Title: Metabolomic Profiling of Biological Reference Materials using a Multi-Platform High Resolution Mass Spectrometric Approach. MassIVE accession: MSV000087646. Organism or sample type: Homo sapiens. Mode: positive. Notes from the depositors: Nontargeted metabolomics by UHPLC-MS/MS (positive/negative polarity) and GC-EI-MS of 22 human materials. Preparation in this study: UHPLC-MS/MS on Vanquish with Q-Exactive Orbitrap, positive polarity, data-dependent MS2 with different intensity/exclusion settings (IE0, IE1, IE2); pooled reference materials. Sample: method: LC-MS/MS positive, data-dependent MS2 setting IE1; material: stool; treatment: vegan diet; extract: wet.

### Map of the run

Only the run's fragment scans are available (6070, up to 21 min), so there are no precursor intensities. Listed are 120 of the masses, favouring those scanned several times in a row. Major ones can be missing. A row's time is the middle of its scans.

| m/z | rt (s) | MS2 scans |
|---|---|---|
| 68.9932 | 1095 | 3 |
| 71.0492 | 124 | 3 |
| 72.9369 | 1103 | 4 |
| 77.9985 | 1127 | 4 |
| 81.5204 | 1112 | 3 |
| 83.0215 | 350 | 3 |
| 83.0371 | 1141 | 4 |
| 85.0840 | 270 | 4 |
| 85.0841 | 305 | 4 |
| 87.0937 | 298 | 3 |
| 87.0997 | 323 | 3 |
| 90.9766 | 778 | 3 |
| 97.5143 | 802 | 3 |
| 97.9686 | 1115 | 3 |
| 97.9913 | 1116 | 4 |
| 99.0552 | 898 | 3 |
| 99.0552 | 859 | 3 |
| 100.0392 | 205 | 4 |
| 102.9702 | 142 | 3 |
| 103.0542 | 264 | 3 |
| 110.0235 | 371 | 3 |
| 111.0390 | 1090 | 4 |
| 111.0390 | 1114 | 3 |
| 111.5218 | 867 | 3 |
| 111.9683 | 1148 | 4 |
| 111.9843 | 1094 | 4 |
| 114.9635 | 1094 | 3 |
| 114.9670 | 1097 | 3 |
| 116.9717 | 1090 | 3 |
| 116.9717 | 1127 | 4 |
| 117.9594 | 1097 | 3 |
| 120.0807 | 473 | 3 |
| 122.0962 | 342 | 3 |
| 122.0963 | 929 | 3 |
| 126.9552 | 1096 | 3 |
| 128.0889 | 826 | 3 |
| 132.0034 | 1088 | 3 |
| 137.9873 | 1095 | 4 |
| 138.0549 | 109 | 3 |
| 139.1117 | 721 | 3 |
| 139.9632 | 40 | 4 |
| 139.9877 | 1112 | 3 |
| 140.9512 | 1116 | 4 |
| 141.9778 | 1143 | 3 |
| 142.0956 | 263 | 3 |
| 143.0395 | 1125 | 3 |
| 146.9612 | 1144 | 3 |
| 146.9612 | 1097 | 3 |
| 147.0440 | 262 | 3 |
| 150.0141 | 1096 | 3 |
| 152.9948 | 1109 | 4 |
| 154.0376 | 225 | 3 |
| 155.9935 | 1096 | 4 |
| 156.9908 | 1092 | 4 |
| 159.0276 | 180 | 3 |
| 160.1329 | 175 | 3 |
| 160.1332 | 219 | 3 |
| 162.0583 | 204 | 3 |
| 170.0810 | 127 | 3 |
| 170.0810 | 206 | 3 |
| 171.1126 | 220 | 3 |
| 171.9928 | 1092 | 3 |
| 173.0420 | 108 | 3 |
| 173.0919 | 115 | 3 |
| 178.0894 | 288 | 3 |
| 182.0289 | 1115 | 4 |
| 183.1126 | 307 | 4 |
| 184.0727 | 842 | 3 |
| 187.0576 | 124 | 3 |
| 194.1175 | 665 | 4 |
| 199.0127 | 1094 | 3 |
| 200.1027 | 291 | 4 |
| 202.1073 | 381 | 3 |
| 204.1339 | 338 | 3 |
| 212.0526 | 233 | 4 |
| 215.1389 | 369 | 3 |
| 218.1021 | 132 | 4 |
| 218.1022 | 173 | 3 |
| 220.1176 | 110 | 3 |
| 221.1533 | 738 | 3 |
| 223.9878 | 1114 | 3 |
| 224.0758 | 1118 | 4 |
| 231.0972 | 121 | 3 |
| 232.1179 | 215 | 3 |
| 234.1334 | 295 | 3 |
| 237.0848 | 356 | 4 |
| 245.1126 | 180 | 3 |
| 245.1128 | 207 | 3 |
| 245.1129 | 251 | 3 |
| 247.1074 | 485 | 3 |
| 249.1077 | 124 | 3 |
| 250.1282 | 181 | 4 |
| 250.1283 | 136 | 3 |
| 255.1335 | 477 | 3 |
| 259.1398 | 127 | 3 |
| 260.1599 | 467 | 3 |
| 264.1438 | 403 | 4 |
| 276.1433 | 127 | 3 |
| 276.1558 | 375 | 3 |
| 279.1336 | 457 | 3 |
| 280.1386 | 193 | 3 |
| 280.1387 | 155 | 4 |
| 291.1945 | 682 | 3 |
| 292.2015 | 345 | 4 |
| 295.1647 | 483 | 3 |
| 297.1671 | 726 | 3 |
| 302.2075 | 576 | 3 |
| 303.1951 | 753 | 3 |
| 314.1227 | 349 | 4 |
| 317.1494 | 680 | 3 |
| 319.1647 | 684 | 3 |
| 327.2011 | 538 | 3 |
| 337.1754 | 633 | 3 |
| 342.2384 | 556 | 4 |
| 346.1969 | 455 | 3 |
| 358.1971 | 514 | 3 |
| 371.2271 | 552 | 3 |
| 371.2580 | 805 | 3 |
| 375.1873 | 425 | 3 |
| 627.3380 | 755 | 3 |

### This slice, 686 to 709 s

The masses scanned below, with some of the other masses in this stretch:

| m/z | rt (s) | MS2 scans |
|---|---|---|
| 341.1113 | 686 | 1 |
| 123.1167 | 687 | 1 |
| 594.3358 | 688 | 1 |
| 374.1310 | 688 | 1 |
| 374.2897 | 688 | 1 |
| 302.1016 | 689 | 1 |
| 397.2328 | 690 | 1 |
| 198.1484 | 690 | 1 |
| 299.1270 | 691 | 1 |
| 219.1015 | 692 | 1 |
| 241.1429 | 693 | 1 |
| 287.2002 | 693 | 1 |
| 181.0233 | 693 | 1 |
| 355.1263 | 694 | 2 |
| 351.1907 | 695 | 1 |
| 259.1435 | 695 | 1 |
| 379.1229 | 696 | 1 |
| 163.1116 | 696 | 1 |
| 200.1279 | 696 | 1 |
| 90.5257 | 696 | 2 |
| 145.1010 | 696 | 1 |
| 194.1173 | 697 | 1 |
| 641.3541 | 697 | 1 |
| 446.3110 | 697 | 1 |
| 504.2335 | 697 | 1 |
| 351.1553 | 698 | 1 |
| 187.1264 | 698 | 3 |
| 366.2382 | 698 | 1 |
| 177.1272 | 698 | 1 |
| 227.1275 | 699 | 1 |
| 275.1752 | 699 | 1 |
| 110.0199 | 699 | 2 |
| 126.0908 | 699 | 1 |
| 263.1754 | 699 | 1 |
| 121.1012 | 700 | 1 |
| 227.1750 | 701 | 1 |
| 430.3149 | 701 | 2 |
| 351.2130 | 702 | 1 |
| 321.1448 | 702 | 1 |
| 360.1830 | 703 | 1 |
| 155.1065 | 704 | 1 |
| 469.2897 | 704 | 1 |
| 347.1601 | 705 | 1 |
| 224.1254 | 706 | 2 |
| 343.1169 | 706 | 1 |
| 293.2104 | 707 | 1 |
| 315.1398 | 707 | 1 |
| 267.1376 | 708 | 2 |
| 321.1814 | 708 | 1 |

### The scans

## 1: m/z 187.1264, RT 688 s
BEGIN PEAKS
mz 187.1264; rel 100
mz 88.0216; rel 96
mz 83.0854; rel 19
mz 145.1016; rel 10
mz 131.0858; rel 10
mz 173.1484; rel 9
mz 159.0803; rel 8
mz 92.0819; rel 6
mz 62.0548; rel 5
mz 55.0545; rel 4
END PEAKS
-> [M+H]+ of C9H18N2S; best candidate, uncertain: 3-cyclohexyl-1,1-dimethylthiourea, CN(C)C(=S)NC1CCCCC1. (p = 0.54).
Annotated peaks:
- 55.0545 C4H7+ (C5H12N2S lost)
- 83.0854 C6H11+ (C3H8N2S lost)
- 88.0216 C3H6NS+ (C6H13N lost)
- 187.1264 C9H19N2S+ precursor
Chance of each structure for C9H18N2S [M+H]+:
- 3-cyclohexyl-1,1-dimethylthiourea, CN(C)C(=S)NC1CCCCC1 (0.54)
- something else (0.46)

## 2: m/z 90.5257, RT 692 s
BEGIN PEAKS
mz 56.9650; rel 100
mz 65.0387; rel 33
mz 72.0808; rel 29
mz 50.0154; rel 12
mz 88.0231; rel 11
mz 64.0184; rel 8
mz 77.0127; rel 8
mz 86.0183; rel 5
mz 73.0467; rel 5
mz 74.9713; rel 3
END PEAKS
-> No confident match or formula.

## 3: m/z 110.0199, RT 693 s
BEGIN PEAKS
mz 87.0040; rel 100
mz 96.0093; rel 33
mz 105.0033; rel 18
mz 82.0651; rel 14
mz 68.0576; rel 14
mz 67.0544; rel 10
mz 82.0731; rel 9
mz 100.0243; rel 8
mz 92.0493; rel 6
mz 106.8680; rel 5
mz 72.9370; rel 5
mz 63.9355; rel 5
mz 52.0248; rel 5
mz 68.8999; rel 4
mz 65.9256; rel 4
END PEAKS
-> Likely inorganic or metal-containing ion. (p = 0.92)

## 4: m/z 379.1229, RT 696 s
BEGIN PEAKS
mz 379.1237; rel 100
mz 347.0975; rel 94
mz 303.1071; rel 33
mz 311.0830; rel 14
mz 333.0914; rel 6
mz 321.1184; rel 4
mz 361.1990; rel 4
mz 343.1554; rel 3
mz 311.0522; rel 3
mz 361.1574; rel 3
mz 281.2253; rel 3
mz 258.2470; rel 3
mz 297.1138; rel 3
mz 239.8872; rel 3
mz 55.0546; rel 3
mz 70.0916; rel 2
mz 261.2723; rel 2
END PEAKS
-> Ranked ion formulas (unconfirmed): C15H23O11+, score 0.57. If right, neutral C15H22O11, [M+H]+. Under C15H23O11+: assigned product ions: 347.0975 C14H19O10+, 321.1184 C13H21O9+, 303.1071 C13H19O8+. Precursor loses CH4O to 347.0975.

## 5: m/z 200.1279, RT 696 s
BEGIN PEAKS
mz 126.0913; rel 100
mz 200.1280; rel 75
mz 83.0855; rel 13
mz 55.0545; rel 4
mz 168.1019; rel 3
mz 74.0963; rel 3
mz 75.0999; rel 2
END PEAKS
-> Composition C10H18NO3+; not identified further. (p = 1.00).
Annotated peaks:
- 83.0855 C6H11+ (C4H7NO3 lost)
- 126.0913 C7H12NO+ (C3H6O2 lost)
- 200.1280 C10H18NO3+ precursor

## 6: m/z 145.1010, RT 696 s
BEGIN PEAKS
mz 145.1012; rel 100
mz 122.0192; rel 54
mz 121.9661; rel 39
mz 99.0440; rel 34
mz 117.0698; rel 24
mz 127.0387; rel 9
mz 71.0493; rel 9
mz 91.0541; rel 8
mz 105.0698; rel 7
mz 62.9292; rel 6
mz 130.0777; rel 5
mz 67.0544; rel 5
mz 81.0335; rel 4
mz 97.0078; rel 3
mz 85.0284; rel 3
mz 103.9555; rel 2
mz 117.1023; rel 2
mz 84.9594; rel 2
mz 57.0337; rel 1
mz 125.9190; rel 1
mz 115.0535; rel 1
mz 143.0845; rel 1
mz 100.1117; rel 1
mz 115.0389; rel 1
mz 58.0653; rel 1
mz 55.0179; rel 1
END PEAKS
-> Best ion formula, uncertain: C11H13+. Much of the strong signal is not assigned to this ion.

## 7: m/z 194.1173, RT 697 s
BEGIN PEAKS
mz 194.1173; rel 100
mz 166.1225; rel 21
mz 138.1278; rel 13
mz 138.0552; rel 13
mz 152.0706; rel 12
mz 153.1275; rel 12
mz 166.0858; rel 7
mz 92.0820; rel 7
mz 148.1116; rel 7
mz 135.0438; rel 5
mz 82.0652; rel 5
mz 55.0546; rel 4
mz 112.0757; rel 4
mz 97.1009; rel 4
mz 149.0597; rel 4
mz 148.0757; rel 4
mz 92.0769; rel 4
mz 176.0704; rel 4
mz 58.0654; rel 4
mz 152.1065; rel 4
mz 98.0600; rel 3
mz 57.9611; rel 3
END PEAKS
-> Composition C11H16NO2+; not identified further. (p = 0.95).
Annotated peaks:
- 55.0546 C4H7+ (C7H9NO2 lost)
- 58.0654 C3H8N+ (C8H8O2 lost)
- 82.0652 C5H8N+ (C6H8O2 lost)
- 97.1009 C7H13+ (C4H3NO2 lost)
- 98.0600 C5H8NO+ (C6H8O lost)
- 112.0757 C6H10NO+ (C5H6O lost)
- 135.0438 C8H7O2+ (C3H9N lost)
- 138.0552 C7H8NO2+ (C4H8 lost)
- 138.1278 C9H16N+ (C2O2 lost)
- 148.0757 C9H10NO+ (C2H6O lost)
- 148.1116 C10H14N+ (CH2O2 lost)
- 149.0597 C9H9O2+ (C2H7N lost)
- 152.0706 C8H10NO2+ (C3H6 lost)
- 152.1065 C9H14NO+ (C2H2O lost)
- 166.0858 C9H12NO2+ (C2H4 lost)
- 166.1225 C10H16NO+ (CO lost)
- 194.1173 C11H16NO2+ precursor

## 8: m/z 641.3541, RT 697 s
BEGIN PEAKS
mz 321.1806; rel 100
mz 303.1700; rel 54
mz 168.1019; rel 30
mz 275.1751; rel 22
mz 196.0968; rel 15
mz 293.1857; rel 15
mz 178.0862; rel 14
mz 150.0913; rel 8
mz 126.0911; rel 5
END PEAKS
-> The ion at 321.1806 would be the monomer if this is a proton-bound dimer. Ranked ion formulas (unconfirmed): C34H49N4O8+, score 0.17. By mass alone: 150.0913 C9H12NO+, 126.0911 C7H12NO+.

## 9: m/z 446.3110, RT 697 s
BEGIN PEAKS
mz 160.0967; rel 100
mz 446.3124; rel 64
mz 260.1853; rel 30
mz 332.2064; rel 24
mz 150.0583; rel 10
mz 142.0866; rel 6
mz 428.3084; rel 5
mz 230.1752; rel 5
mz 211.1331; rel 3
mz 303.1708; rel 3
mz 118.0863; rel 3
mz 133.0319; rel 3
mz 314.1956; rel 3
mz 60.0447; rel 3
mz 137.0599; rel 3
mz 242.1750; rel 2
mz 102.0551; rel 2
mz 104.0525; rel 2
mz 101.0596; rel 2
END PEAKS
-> Best ion formula, uncertain: C23H44NO7+. (p = 0.50).
Annotated peaks:
- 142.0866 C7H12NO2+
- 160.0967 C7H14NO3+
- 230.1752 C12H24NO3+
- 260.1853 C13H26NO4+ (C10H18O3 lost)
- 332.2064 C16H30NO6+ (C7H14O lost)
- 446.3124 C23H44NO7+ precursor
Chance of each structure for C23H43NO7 [M+H]+:
- CCC1CCC(C)C(OC2C(C)CC(C)C(OC3OCC(C)(O)C(NC)C3O)C2O)O1 (0.18)
- something else (0.82)

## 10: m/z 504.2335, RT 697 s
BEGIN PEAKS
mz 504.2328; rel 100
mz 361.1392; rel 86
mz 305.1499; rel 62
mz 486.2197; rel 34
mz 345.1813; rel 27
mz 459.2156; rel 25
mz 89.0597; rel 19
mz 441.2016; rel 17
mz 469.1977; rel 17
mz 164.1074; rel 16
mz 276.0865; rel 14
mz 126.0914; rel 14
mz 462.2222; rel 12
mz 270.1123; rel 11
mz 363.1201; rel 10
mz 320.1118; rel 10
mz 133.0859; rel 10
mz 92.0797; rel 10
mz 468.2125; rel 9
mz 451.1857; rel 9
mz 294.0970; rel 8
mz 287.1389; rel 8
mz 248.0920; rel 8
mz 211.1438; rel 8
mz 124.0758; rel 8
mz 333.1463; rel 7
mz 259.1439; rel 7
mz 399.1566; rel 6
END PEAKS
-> Precursor loses H2O + NH3 to 469.1977, 2 H2O to 468.2125, C2H2O to 462.2222. By mass alone: 164.1074 C10H14NO+, 133.0859 C6H13O3+, 126.0914 C7H12NO+, 124.0758 C7H10NO+, 89.0597 C4H9O2+. Often a marker: 89.0597 (polyethylene glycol unit); isomers are possible.

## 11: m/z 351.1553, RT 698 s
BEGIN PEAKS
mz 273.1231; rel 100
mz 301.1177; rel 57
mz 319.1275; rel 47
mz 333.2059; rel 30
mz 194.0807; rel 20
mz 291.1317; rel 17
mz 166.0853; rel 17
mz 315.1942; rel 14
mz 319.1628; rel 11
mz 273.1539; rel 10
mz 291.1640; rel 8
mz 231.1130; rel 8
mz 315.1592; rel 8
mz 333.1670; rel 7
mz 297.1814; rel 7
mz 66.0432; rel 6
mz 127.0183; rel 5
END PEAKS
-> Ranked ion formulas (unconfirmed): C17H23N2O6+, score 0.17.

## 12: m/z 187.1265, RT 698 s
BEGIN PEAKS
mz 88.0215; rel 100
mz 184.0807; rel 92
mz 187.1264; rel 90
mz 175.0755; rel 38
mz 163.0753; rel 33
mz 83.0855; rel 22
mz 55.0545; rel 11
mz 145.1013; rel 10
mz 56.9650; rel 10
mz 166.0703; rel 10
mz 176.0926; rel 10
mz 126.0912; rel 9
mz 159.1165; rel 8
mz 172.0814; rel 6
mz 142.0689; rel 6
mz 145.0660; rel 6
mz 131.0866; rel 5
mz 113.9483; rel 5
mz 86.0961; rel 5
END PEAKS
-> Composition C9H19N2S+; not identified further. A better scan would help confirm this.

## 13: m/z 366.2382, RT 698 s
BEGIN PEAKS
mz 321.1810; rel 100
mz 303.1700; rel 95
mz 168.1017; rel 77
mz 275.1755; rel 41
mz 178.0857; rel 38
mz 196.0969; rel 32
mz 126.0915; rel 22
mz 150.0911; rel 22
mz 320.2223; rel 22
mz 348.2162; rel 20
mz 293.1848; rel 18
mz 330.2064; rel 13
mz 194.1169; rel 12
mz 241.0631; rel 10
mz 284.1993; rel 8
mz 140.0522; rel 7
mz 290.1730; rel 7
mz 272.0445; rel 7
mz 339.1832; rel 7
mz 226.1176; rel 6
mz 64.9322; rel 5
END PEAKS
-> Ranked ion formulas (unconfirmed): C19H32N3O4+, score 0.67. If right, neutral C19H31N3O4, [M+H]+. Under C19H32N3O4+: assigned ions: 321.1810 C17H25N2O4+, 303.1700 C17H23N2O3+, 293.1848 C16H25N2O3+, 275.1755 C16H23N2O2+, 226.1176 C10H16N3O3+, 196.0969 C10H14NO3+, 194.1169 C11H16NO2+, 178.0857 C10H12NO2+, 168.1017 C9H14NO2+, 150.0911 C9H12NO+, 126.0915 C7H12NO+. Precursor loses C2H7N to 321.1810, C3H9NO2 to 275.1755.

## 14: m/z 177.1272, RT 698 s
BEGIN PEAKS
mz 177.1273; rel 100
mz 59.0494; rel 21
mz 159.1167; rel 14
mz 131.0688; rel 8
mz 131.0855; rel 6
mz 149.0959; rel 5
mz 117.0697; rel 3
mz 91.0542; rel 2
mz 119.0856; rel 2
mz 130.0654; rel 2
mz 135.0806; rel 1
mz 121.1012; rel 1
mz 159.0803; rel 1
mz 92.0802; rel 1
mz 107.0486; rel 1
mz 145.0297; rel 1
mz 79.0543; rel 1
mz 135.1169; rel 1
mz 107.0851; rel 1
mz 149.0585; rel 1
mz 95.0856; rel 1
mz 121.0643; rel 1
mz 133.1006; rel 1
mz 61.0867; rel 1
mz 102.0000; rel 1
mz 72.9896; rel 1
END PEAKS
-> C12H17O+; most likely C12H16O as [M+H]+. No structure assigned. (p = 0.81).
Annotated peaks:
- 59.0494 C3H7O+ (C9H10 lost)
- 79.0543 C6H7+ (C6H10O lost)
- 91.0542 C7H7+ (C5H10O lost)
- 107.0486 C7H7O+ (C5H10 lost)
- 117.0697 C9H9+ (C3H8O lost)
- 119.0856 C9H11+ (C3H6O lost)
- 121.1012 C9H13+ (C3H4O lost)
- 131.0855 C10H11+ (C2H6O lost)
- 135.0806 C9H11O+ (C3H6 lost)
- 135.1169 C10H15+ (C2H2O lost)
- 149.0959 C10H13O+ (C2H4 lost)
- 159.1167 C12H15+ (H2O lost)
- 177.1273 C12H17O+ precursor

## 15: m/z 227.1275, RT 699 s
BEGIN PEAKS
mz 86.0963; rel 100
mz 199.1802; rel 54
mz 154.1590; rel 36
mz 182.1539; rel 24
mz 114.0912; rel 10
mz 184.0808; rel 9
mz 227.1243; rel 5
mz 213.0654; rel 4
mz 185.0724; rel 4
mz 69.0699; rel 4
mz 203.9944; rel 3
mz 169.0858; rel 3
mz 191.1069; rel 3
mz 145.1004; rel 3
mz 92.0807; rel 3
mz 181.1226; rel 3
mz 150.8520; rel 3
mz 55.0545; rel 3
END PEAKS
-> By mass alone: 86.0963 C5H12N+. Often a marker: 86.0963 (leucine or isoleucine immonium); isomers are possible.

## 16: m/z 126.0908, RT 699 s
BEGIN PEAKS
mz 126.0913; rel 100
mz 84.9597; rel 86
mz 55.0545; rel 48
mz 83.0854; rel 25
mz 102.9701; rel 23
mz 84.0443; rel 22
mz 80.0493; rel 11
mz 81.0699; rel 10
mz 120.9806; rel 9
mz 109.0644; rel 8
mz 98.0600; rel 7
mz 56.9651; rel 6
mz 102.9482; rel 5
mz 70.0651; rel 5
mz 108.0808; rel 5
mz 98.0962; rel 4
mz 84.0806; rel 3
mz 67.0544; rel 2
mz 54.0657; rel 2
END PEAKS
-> C7H12NO+; most likely C7H11NO as [M+H]+. No structure assigned.

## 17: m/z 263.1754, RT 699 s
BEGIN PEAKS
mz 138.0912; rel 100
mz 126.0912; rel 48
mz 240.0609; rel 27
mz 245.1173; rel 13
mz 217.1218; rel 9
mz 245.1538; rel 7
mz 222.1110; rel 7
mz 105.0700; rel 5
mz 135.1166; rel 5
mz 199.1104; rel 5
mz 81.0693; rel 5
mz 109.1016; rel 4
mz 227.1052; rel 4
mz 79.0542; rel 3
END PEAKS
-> Ranked ion formulas (unconfirmed): C15H23N2O2+, score 0.53. Under C15H23N2O2+: peaks explained: 217.1218 C14H17O2+, 138.0912 C8H12NO+, 135.1166 C10H15+, 126.0912 C7H12NO+, 109.1016 C8H13+, 105.0700 C8H9+, 81.0693 C6H9+.

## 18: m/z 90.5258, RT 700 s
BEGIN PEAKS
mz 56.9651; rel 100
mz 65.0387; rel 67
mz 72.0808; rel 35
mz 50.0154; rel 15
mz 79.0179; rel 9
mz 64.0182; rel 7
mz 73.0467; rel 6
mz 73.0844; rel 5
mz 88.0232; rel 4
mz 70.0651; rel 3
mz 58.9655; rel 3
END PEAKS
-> Unknown.

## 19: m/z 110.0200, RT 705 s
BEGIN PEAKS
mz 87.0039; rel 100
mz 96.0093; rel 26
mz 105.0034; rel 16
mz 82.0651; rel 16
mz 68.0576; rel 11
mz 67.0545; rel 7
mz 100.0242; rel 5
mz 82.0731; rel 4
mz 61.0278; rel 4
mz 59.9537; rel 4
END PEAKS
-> Likely inorganic or metal-containing ion. A better scan would help confirm this. (p = 0.90)

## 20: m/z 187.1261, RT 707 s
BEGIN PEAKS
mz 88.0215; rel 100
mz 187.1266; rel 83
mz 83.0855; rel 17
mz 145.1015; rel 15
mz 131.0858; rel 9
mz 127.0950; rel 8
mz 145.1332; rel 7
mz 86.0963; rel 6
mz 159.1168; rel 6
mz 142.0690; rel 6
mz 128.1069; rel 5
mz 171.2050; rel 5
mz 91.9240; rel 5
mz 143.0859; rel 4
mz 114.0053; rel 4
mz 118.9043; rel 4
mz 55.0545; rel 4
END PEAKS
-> [M+H]+ of C9H18N2S; best candidate, uncertain: 3-cyclohexyl-1,1-dimethylthiourea, CN(C)C(=S)NC1CCCCC1. (p = 0.53).
Annotated peaks:
- 55.0545 C4H7+ (C5H12N2S lost)
- 83.0855 C6H11+ (C3H8N2S lost)
- 86.0963 C5H12N+ (C4H7NS lost)
- 88.0215 C3H6NS+ (C6H13N lost)
- 142.0690 C7H12NS+ (C2H7N lost)
- 187.1266 C9H19N2S+ precursor
Chance of each structure for C9H18N2S [M+H]+:
- 3-cyclohexyl-1,1-dimethylthiourea, CN(C)C(=S)NC1CCCCC1 (0.53)
- something else (0.47)

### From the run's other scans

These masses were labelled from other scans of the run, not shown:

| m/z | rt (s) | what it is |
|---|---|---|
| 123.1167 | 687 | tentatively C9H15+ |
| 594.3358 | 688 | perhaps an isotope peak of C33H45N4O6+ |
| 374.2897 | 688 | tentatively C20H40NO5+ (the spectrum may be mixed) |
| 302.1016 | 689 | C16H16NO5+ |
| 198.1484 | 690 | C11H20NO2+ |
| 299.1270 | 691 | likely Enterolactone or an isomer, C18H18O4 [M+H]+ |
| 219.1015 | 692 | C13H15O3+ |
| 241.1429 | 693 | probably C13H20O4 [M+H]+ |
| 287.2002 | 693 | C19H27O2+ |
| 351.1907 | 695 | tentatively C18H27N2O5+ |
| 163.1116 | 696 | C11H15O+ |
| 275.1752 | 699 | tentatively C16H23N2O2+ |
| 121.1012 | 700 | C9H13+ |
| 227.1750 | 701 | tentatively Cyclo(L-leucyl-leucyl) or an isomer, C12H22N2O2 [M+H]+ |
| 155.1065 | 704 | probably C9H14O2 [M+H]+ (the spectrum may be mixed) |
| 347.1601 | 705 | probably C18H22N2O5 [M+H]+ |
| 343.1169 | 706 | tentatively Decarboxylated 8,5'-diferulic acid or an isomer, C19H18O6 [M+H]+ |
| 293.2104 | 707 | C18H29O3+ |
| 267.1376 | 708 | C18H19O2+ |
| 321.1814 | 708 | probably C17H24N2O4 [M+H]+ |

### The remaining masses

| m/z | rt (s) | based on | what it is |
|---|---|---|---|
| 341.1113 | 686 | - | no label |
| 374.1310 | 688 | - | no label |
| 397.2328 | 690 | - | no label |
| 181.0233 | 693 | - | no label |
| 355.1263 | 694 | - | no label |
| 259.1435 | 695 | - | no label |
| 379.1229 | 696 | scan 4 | no label |
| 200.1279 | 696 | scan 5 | C10H18NO3+ |
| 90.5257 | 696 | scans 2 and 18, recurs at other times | no label (perhaps background, or a peak's tail) |
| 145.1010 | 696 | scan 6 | tentatively C11H13+ (the spectrum may be mixed) |
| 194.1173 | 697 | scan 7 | C11H16NO2+ |
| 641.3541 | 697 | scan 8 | no label |
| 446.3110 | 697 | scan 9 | tentatively C23H44NO7+ |
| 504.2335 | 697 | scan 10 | no label |
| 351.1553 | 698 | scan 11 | no label |
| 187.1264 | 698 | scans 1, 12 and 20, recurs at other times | tentatively 3-cyclohexyl-1,1-dimethylthiourea, C9H18N2S [M+H]+ (perhaps background, or a peak's tail) |
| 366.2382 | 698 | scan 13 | no label |
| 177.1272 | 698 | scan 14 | probably C12H16O [M+H]+ |
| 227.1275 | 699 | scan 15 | no label |
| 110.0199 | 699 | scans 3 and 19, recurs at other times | probably an inorganic or metal-containing ion (perhaps background, or a peak's tail) |
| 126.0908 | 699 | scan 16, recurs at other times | probably C7H11NO [M+H]+ (perhaps background, or a peak's tail) |
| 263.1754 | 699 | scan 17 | no label |
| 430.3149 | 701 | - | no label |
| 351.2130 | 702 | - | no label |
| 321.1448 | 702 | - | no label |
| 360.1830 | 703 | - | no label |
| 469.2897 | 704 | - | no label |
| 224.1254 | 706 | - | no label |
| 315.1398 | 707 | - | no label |